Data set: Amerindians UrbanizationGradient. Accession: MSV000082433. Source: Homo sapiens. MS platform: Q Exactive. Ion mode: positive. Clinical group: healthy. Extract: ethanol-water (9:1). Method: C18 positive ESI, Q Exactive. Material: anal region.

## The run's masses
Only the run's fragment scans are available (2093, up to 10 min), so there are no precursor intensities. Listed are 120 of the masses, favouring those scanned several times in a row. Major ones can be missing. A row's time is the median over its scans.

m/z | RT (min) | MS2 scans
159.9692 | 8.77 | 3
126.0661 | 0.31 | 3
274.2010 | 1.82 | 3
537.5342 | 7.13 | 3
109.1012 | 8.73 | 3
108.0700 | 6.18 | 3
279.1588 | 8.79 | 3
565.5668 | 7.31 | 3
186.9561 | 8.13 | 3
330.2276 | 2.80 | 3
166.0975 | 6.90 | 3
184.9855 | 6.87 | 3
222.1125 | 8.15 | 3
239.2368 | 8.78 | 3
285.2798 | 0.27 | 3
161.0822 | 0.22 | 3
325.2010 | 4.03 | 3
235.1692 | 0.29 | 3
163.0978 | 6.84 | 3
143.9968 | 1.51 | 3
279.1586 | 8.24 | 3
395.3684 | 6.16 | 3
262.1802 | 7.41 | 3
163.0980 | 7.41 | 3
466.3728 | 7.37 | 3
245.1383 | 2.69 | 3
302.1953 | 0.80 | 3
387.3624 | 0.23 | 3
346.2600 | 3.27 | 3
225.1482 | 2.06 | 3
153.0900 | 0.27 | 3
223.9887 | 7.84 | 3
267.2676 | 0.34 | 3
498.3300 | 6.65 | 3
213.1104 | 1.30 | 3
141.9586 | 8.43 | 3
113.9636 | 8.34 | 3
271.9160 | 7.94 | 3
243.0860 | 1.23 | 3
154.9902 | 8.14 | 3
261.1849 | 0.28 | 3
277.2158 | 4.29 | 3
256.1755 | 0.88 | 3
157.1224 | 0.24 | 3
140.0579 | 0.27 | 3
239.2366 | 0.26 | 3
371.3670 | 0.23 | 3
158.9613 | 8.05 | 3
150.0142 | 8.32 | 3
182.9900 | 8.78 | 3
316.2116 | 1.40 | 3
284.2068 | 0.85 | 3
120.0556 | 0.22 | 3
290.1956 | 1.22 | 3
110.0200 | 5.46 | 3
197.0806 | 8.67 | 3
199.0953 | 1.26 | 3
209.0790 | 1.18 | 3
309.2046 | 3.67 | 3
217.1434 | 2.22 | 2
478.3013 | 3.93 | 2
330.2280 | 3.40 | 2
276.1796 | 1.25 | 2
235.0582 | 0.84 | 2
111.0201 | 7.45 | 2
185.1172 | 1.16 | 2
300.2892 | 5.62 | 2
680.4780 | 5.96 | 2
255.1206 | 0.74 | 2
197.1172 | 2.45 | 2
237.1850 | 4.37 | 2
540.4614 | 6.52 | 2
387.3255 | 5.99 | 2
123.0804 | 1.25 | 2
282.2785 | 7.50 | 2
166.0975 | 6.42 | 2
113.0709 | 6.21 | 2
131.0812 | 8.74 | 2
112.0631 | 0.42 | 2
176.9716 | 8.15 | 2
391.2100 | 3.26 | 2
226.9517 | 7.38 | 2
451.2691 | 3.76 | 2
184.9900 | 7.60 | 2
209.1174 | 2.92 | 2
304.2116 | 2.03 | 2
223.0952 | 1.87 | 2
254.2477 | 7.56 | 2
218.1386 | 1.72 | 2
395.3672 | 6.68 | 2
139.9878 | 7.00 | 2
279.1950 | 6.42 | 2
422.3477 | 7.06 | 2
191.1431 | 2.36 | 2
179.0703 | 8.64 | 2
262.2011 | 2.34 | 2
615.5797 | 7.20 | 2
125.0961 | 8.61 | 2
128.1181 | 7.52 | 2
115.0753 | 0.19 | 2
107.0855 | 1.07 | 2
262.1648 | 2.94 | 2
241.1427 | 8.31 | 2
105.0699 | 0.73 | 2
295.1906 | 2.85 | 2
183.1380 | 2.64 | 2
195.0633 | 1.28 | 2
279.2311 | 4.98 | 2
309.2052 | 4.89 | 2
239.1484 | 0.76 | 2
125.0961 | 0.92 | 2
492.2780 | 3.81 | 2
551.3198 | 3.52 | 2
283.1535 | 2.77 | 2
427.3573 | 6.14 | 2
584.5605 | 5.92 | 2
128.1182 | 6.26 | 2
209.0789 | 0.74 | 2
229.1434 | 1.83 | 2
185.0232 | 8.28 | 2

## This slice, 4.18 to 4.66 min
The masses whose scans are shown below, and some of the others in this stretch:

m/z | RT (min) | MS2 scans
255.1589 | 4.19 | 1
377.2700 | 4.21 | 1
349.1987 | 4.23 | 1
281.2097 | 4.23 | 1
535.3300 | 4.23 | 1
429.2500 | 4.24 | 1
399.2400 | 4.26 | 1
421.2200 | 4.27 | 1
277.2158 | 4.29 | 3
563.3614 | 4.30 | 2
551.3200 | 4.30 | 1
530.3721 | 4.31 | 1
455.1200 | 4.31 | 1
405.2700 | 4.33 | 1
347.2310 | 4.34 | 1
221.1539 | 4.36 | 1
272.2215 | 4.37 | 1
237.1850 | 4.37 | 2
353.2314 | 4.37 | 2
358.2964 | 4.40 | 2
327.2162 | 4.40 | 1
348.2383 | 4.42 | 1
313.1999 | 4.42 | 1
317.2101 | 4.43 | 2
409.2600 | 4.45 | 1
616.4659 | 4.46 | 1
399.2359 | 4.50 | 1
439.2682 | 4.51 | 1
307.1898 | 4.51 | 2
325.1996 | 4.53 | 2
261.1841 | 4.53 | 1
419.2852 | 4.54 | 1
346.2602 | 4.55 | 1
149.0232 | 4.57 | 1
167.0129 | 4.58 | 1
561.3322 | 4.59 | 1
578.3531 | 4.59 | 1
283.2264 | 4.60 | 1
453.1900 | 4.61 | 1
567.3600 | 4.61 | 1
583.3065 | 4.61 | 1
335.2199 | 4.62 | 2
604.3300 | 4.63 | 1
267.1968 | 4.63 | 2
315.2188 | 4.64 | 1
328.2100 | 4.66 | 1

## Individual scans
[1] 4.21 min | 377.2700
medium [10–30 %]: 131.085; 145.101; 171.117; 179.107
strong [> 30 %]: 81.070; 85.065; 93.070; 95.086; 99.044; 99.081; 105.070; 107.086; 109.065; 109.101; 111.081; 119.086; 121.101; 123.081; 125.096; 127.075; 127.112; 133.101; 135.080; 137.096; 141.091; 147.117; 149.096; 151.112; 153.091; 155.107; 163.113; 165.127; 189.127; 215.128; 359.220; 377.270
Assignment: Ion formula probably C23H37O4+. Confidence 0.81.
Assigned peaks:
  81.070 C6H9+
  85.065 C5H9O+
  93.070 C7H9+
  95.086 C7H11+
  99.044 C5H7O2+
  99.081 C6H11O+
  105.070 C8H9+
  107.086 C8H11+
  109.065 C7H9O+
  109.101 C8H13+
  111.081 C7H11O+
  119.086 C9H11+
  127.075 C7H11O2+
  127.112 C8H15O+
  131.085 C10H11+
  135.080 C9H11O+
  137.096 C9H13O+
  141.091 C8H13O2+
  145.101 C11H13+
  147.117 C11H15+
  149.096 C10H13O+
  151.112 C10H15O+
  153.091 C9H13O2+
  155.107 C9H15O2+
  163.113 C11H15O+
  165.127 C11H17O+
  171.117 C13H15+
  179.107 C11H15O2+
  189.127 C13H17O+
  215.128 C11H19O4+
  377.270 precursor

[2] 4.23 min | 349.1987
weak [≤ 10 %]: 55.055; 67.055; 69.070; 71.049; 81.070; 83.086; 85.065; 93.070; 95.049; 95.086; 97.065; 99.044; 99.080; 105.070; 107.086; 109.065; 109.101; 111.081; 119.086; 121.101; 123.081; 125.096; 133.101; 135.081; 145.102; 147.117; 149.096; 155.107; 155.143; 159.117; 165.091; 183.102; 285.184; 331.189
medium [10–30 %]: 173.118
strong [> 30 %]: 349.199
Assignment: Composition C18H30NaO5+; not identified further. Another ion of the same compound would help confirm this. Confidence 0.98.
Assigned peaks:
  55.055 C4H7+
  67.055 C5H7+
  69.070 C5H9+
  71.049 C4H7O+
  81.070 C6H9+
  83.086 C6H11+
  85.065 C5H9O+
  93.070 C7H9+
  95.049 C6H7O+
  95.086 C7H11+
  97.065 C6H9O+
  99.044 C5H7O2+
  99.080 C6H11O+
  105.070 C8H9+
  107.086 C8H11+
  109.065 C7H9O+
  109.101 C8H13+
  111.081 C7H11O+
  119.086 C9H11+
  135.081 C9H11O+
  145.102 C11H13+
  147.117 C11H15+
  149.096 C10H13O+
  155.107 C9H15O2+
  155.143 C10H19O+
  159.117 C12H15+
  165.091 C10H13O2+
  173.118 C9H17O3+
  183.102 C10H15O3+
  285.184 C17H26NaO2+
  331.189 C18H28NaO4+
  349.199 precursor

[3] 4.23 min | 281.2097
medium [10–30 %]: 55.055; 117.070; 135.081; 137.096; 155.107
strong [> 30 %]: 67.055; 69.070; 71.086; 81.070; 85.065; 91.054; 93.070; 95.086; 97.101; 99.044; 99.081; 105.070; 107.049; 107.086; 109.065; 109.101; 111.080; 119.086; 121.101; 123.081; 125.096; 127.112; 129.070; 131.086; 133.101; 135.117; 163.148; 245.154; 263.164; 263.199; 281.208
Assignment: Composition C17H29O3+; not identified further. Confidence 1.00.
Assigned peaks:
  55.055 C4H7+
  67.055 C5H7+
  69.070 C5H9+
  71.086 C5H11+
  81.070 C6H9+
  85.065 C5H9O+
  91.054 C7H7+
  93.070 C7H9+
  95.086 C7H11+
  97.101 C7H13+
  99.044 C5H7O2+
  99.081 C6H11O+
  105.070 C8H9+
  107.049 C7H7O+
  107.086 C8H11+
  109.065 C7H9O+
  109.101 C8H13+
  111.080 C7H11O+
  117.070 C9H9+
  119.086 C9H11+
  127.112 C8H15O+
  129.070 C10H9+
  131.086 C10H11+
  135.081 C9H11O+
  135.117 C10H15+
  137.096 C9H13O+
  155.107 C9H15O2+
  163.148 C12H19+
  281.208 precursor

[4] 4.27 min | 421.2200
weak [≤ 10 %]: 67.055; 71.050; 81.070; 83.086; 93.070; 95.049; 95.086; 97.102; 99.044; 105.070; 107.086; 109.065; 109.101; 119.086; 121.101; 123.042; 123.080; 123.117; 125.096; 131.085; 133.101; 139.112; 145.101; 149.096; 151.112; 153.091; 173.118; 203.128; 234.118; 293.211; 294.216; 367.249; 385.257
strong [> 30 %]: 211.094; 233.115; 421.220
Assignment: C21H34NaO7+; most likely C21H34O7 as [M+Na]+. No structure assigned. Confidence 0.93.
Assigned peaks:
  67.055 C5H7+
  71.050 C4H7O+
  81.070 C6H9+
  83.086 C6H11+
  93.070 C7H9+
  95.049 C6H7O+
  95.086 C7H11+
  97.102 C7H13+
  99.044 C5H7O2+
  105.070 C8H9+
  107.086 C8H11+
  109.065 C7H9O+
  109.101 C8H13+
  119.086 C9H11+
  123.042 C5H8NaO2+
  123.117 C9H15+
  131.085 C10H11+
  139.112 C9H15O+
  145.101 C11H13+
  149.096 C10H13O+
  151.112 C10H15O+
  153.091 C9H13O2+
  173.118 C9H17O3+
  203.128 C10H19O4+
  211.094 C9H16NaO4+
  233.115 C12H18NaO3+
  293.211 C18H29O3+
  421.220 precursor

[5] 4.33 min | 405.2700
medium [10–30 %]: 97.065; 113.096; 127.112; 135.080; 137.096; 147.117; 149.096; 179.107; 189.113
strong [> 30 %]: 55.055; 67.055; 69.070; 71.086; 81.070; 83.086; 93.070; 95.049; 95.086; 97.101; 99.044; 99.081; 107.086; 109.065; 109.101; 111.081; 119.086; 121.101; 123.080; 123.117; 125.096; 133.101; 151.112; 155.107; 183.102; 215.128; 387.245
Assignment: By mass alone: 151.112 C10H15O+, 147.117 C11H15+, 137.096 C9H13O+, 135.080 C9H11O+, 127.112 C8H15O+, 123.117 C9H15+, 119.086 C9H11+, 113.096 C7H13O+, 111.081 C7H11O+, 109.101 C8H13+, 107.086 C8H11+, 99.081 C6H11O+, 99.044 C5H7O2+, 97.101 C7H13+, 97.065 C6H9O+, 95.086 C7H11+, 93.070 C7H9+, 83.086 C6H11+, 81.070 C6H9+, 71.086 C5H11+, 69.070 C5H9+, 67.055 C5H7+, 55.055 C4H7+. Candidate ion formulas, none certain: C18H37N4O6+, score 0.10.

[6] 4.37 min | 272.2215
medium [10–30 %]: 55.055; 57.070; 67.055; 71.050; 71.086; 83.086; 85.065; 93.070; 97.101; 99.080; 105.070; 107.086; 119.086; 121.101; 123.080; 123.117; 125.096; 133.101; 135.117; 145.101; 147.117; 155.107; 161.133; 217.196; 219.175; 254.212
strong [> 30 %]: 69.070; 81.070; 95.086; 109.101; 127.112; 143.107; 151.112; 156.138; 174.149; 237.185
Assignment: Composition C15H30NO3+; not identified further. Confidence 1.00.
Assigned peaks:
  55.055 C4H7+
  57.070 C4H9+
  67.055 C5H7+
  69.070 C5H9+
  71.050 C4H7O+
  71.086 C5H11+
  81.070 C6H9+
  83.086 C6H11+
  85.065 C5H9O+
  93.070 C7H9+
  95.086 C7H11+
  97.101 C7H13+
  99.080 C6H11O+
  105.070 C8H9+
  107.086 C8H11+
  109.101 C8H13+
  119.086 C9H11+
  123.117 C9H15+
  127.112 C8H15O+
  135.117 C10H15+
  143.107 C8H15O2+
  145.101 C11H13+
  147.117 C11H15+
  155.107 C9H15O2+
  156.138 C9H18NO+
  161.133 C12H17+
  174.149 C9H20NO2+
  219.175 C15H23O+
  237.185 C15H25O2+
  254.212 C15H28NO2+

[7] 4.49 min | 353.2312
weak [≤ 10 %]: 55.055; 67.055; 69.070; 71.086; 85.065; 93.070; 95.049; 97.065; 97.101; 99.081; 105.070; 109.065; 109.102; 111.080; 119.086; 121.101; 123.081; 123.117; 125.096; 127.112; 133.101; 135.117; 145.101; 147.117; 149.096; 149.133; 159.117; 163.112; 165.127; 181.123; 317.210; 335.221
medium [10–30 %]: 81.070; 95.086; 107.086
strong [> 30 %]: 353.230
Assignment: Composition C20H33O5+; not identified further. Another ion of the same compound would help confirm this. Confidence 0.97.
Assigned peaks:
  55.055 C4H7+
  67.055 C5H7+
  69.070 C5H9+
  71.086 C5H11+
  81.070 C6H9+
  85.065 C5H9O+
  93.070 C7H9+
  95.049 C6H7O+
  95.086 C7H11+
  97.065 C6H9O+
  97.101 C7H13+
  99.081 C6H11O+
  105.070 C8H9+
  107.086 C8H11+
  109.065 C7H9O+
  109.102 C8H13+
  111.080 C7H11O+
  119.086 C9H11+
  123.117 C9H15+
  127.112 C8H15O+
  135.117 C10H15+
  145.101 C11H13+
  147.117 C11H15+
  149.096 C10H13O+
  149.133 C11H17+
  159.117 C12H15+
  163.112 C11H15O+
  165.127 C11H17O+
  181.123 C11H17O2+
  317.210 C20H29O3+
  335.221 C20H31O4+
  353.230 precursor

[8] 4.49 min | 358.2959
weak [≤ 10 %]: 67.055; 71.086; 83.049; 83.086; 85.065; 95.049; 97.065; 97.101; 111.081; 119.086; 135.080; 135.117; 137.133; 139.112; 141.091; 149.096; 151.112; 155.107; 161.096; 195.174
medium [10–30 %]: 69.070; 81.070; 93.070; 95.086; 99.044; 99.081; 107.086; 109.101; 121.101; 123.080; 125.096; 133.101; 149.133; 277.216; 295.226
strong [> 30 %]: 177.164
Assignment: Ion formula probably C20H40NO4+. Confidence 0.78.
Assigned peaks:
  67.055 C5H7+
  69.070 C5H9+
  71.086 C5H11+
  81.070 C6H9+
  83.049 C5H7O+
  83.086 C6H11+
  85.065 C5H9O+
  93.070 C7H9+
  95.049 C6H7O+
  95.086 C7H11+
  97.065 C6H9O+
  97.101 C7H13+
  99.044 C5H7O2+
  99.081 C6H11O+
  107.086 C8H11+
  109.101 C8H13+
  111.081 C7H11O+
  119.086 C9H11+
  135.080 C9H11O+
  135.117 C10H15+
  137.133 C10H17+
  139.112 C9H15O+
  141.091 C8H13O2+
  149.096 C10H13O+
  149.133 C11H17+
  151.112 C10H15O+
  155.107 C9H15O2+
  161.096 C11H13O+
  177.164 C13H21+
  195.174 C13H23O+
  277.216 C18H29O2+
  295.226 C18H31O3+

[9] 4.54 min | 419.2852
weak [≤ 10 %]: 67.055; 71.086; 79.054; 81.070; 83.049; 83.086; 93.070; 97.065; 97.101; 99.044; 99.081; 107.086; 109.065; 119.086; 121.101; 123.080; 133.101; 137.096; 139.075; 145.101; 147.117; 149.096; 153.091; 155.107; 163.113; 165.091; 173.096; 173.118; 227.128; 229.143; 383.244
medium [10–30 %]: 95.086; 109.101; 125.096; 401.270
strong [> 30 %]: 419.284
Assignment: By mass alone: 173.118 C9H17O3+, 155.107 C9H15O2+, 149.096 C10H13O+, 147.117 C11H15+, 145.101 C11H13+, 119.086 C9H11+, 109.101 C8H13+, 109.065 C7H9O+, 107.086 C8H11+, 99.081 C6H11O+, 99.044 C5H7O2+, 97.101 C7H13+, 97.065 C6H9O+, 95.086 C7H11+, 93.070 C7H9+, 83.086 C6H11+, 83.049 C5H7O+, 81.070 C6H9+, 79.054 C6H7+, 71.086 C5H11+, 67.055 C5H7+.

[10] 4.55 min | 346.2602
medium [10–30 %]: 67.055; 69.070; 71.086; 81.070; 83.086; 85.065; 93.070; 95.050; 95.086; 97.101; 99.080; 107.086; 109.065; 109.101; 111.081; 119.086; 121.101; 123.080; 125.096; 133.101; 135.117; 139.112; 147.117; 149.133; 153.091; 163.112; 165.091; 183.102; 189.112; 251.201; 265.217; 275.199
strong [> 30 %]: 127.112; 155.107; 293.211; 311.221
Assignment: C18H36NO5+; most likely C18H32O5 as [M+NH4]+. No structure assigned. Confidence 0.82.
Assigned peaks:
  67.055 C5H7+
  69.070 C5H9+
  71.086 C5H11+
  81.070 C6H9+
  83.086 C6H11+
  85.065 C5H9O+
  93.070 C7H9+
  95.050 C6H7O+
  95.086 C7H11+
  97.101 C7H13+
  99.080 C6H11O+
  107.086 C8H11+
  109.065 C7H9O+
  109.101 C8H13+
  111.081 C7H11O+
  119.086 C9H11+
  127.112 C8H15O+
  135.117 C10H15+
  139.112 C9H15O+
  147.117 C11H15+
  149.133 C11H17+
  153.091 C9H13O2+
  155.107 C9H15O2+
  163.112 C11H15O+
  165.091 C10H13O2+
  183.102 C10H15O3+
  189.112 C9H17O4+
  251.201 C16H27O2+
  265.217 C17H29O2+
  275.199 C18H27O2+
  293.211 C18H29O3+
  311.221 C18H31O4+

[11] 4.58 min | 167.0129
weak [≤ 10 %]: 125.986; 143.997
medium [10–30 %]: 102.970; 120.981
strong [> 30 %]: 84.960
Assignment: Likely inorganic or metal-containing ion. Confidence 0.80.

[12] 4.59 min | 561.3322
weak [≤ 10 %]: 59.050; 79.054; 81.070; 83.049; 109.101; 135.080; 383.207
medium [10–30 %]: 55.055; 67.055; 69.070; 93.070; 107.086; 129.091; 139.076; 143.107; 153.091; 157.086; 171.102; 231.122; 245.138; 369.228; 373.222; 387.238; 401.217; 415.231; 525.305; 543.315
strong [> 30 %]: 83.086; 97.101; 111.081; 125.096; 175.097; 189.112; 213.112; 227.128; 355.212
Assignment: By mass alone: 171.102 C9H15O3+, 157.086 C8H13O3+, 143.107 C8H15O2+, 135.080 C9H11O+, 129.091 C7H13O2+, 111.081 C7H11O+, 109.101 C8H13+, 107.086 C8H11+, 97.101 C7H13+, 93.070 C7H9+, 83.086 C6H11+, 83.049 C5H7O+, 81.070 C6H9+, 79.054 C6H7+, 69.070 C5H9+, 67.055 C5H7+, 59.050 C3H7O+, 55.055 C4H7+.

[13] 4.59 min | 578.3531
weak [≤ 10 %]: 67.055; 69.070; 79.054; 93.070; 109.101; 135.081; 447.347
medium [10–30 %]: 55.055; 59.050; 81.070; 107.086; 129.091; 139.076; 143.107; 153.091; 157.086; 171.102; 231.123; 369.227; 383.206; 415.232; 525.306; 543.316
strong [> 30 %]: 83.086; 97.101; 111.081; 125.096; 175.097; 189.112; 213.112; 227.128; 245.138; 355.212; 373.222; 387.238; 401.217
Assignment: Ion formula probably C28H52NO11+.
Assigned peaks:
  55.055 C4H7+
  59.050 C3H7O+
  67.055 C5H7+
  69.070 C5H9+
  79.054 C6H7+
  81.070 C6H9+
  83.086 C6H11+
  93.070 C7H9+
  97.101 C7H13+
  107.086 C8H11+
  109.101 C8H13+
  111.081 C7H11O+
  129.091 C7H13O2+
  135.081 C9H11O+
  139.076 C8H11O2+
  143.107 C8H15O2+
  153.091 C9H13O2+
  157.086 C8H13O3+
  171.102 C9H15O3+
  175.097 C8H15O4+
  189.112 C9H17O4+
  213.112 C11H17O4+
  227.128 C12H19O4+
  231.123 C11H19O5+
  245.138 C12H21O5+
  355.212 C19H31O6+
  369.227 C20H33O6+
  373.222 C19H33O7+
  387.238 C20H35O7+
  401.217 C20H33O8+
  415.232 C21H35O8+
  525.306 C28H45O9+
  543.316 C28H47O10+

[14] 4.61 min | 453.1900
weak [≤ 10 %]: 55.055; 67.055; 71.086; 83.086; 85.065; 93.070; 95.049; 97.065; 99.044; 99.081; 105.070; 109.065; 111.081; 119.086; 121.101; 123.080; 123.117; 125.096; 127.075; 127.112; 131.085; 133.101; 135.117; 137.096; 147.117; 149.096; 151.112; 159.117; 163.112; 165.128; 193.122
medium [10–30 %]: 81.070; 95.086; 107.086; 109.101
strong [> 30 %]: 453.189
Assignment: Ion formula probably C24H30NaO7+. Another ion of the same compound would help confirm this. Confidence 0.51.
Assigned peaks:
  55.055 C4H7+
  67.055 C5H7+
  71.086 C5H11+
  81.070 C6H9+
  83.086 C6H11+
  85.065 C5H9O+
  93.070 C7H9+
  95.049 C6H7O+
  95.086 C7H11+
  97.065 C6H9O+
  99.044 C5H7O2+
  99.081 C6H11O+
  105.070 C8H9+
  107.086 C8H11+
  109.065 C7H9O+
  109.101 C8H13+
  111.081 C7H11O+
  119.086 C9H11+
  123.117 C9H15+
  127.075 C7H11O2+
  127.112 C8H15O+
  131.085 C10H11+
  135.117 C10H15+
  137.096 C9H13O+
  147.117 C11H15+
  149.096 C10H13O+
  151.112 C10H15O+
  159.117 C12H15+
  163.112 C11H15O+
  165.128 C11H17O+
  193.122 C12H17O2+
  453.189 precursor

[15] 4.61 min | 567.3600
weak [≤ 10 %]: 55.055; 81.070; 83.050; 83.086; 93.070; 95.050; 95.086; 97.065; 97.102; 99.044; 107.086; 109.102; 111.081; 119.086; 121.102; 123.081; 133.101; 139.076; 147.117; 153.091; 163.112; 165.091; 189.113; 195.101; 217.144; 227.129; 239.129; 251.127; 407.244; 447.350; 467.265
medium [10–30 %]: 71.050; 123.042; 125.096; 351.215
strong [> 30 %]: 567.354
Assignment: By mass alone: 163.112 C11H15O+, 147.117 C11H15+, 111.081 C7H11O+, 109.102 C8H13+, 107.086 C8H11+, 99.044 C5H7O2+, 97.102 C7H13+, 97.065 C6H9O+, 95.086 C7H11+, 95.050 C6H7O+, 93.070 C7H9+, 83.086 C6H11+, 83.050 C5H7O+, 81.070 C6H9+, 71.050 C4H7O+, 55.055 C4H7+.

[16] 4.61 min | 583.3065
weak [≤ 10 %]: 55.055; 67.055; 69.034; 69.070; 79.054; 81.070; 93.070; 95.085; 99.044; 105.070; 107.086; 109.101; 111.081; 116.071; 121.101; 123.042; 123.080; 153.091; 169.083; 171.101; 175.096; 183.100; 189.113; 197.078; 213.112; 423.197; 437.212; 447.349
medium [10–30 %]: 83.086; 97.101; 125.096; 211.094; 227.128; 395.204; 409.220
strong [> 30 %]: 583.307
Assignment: Ion formula probably C28H48NaO11+. Confidence 0.57.
Assigned peaks:
  55.055 C4H7+
  67.055 C5H7+
  69.034 C4H5O+
  69.070 C5H9+
  79.054 C6H7+
  81.070 C6H9+
  83.086 C6H11+
  93.070 C7H9+
  95.085 C7H11+
  97.101 C7H13+
  99.044 C5H7O2+
  105.070 C8H9+
  107.086 C8H11+
  109.101 C8H13+
  111.081 C7H11O+
  123.042 C5H8NaO2+
  153.091 C9H13O2+
  169.083 C7H14NaO3+
  171.101 C9H15O3+
  175.096 C8H15O4+
  183.100 C8H16NaO3+
  189.113 C9H17O4+
  197.078 C8H14NaO4+
  211.094 C9H16NaO4+
  213.112 C11H17O4+
  227.128 C12H19O4+
  395.204 C19H32NaO7+
  409.220 C20H34NaO7+
  583.307 precursor

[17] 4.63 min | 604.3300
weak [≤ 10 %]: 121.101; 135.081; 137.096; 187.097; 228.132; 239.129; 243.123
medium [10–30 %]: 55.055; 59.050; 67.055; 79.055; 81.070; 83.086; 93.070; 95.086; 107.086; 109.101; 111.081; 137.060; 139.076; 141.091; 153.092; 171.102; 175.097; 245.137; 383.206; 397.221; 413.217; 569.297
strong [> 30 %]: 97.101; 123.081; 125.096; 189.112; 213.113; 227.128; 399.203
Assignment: By mass alone: 171.102 C9H15O3+, 153.092 C9H13O2+, 137.096 C9H13O+, 135.081 C9H11O+, 111.081 C7H11O+, 109.101 C8H13+, 107.086 C8H11+, 97.101 C7H13+, 95.086 C7H11+, 93.070 C7H9+, 83.086 C6H11+, 81.070 C6H9+, 79.055 C6H7+, 67.055 C5H7+, 59.050 C3H7O+, 55.055 C4H7+. Candidate ion formulas, none certain: C29H50NO12+, score 0.18.

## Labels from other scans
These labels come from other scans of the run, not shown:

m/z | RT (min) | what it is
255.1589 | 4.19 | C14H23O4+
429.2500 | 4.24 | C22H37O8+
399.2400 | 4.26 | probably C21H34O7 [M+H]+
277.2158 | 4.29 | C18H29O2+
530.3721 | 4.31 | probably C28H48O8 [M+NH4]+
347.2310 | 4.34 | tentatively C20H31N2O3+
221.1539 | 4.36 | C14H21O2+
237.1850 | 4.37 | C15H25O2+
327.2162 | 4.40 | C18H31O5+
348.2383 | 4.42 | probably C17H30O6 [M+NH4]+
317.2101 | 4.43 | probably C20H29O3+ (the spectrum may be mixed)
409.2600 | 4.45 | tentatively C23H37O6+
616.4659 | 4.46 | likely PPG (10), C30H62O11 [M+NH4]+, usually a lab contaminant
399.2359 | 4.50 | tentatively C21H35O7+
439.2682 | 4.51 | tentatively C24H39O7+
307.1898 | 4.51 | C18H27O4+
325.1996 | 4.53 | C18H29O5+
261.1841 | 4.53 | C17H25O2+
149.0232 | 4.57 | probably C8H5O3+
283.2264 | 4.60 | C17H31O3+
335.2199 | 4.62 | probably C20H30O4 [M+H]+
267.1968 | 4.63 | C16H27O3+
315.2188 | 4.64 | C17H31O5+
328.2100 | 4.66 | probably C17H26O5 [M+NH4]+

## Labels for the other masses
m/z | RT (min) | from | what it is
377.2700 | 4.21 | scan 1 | tentatively C23H37O4+
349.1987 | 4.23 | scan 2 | probably C18H30NaO5+
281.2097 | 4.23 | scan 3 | C17H29O3+
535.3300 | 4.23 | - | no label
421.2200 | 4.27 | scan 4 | probably C21H34O7 [M+Na]+
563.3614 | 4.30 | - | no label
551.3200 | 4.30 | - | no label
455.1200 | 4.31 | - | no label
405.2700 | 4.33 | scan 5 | no label
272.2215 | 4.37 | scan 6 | C15H30NO3+
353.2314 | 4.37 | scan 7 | probably C20H33O5+
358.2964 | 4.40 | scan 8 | tentatively C20H40NO4+
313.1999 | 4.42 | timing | probably [M+H-H2O]+ of the molecule that gives 348.2383 (C17H30O6)
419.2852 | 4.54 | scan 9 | no label
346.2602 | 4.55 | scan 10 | probably C18H32O5 [M+NH4]+
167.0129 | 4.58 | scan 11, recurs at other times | probably an inorganic or metal-containing ion (perhaps background, or a peak's tail)
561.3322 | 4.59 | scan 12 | no label
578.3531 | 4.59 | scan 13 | tentatively C28H52NO11+
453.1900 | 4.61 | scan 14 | tentatively C24H30NaO7+
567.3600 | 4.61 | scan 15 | no label
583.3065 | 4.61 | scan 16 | tentatively C28H48NaO11+
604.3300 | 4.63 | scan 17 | no label

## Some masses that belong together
- At 4.42 min, 2 masses probably come from one molecule, C17H30O6: 348.2383 [M+NH4]+ and 313.1999 [M+H-H2O]+.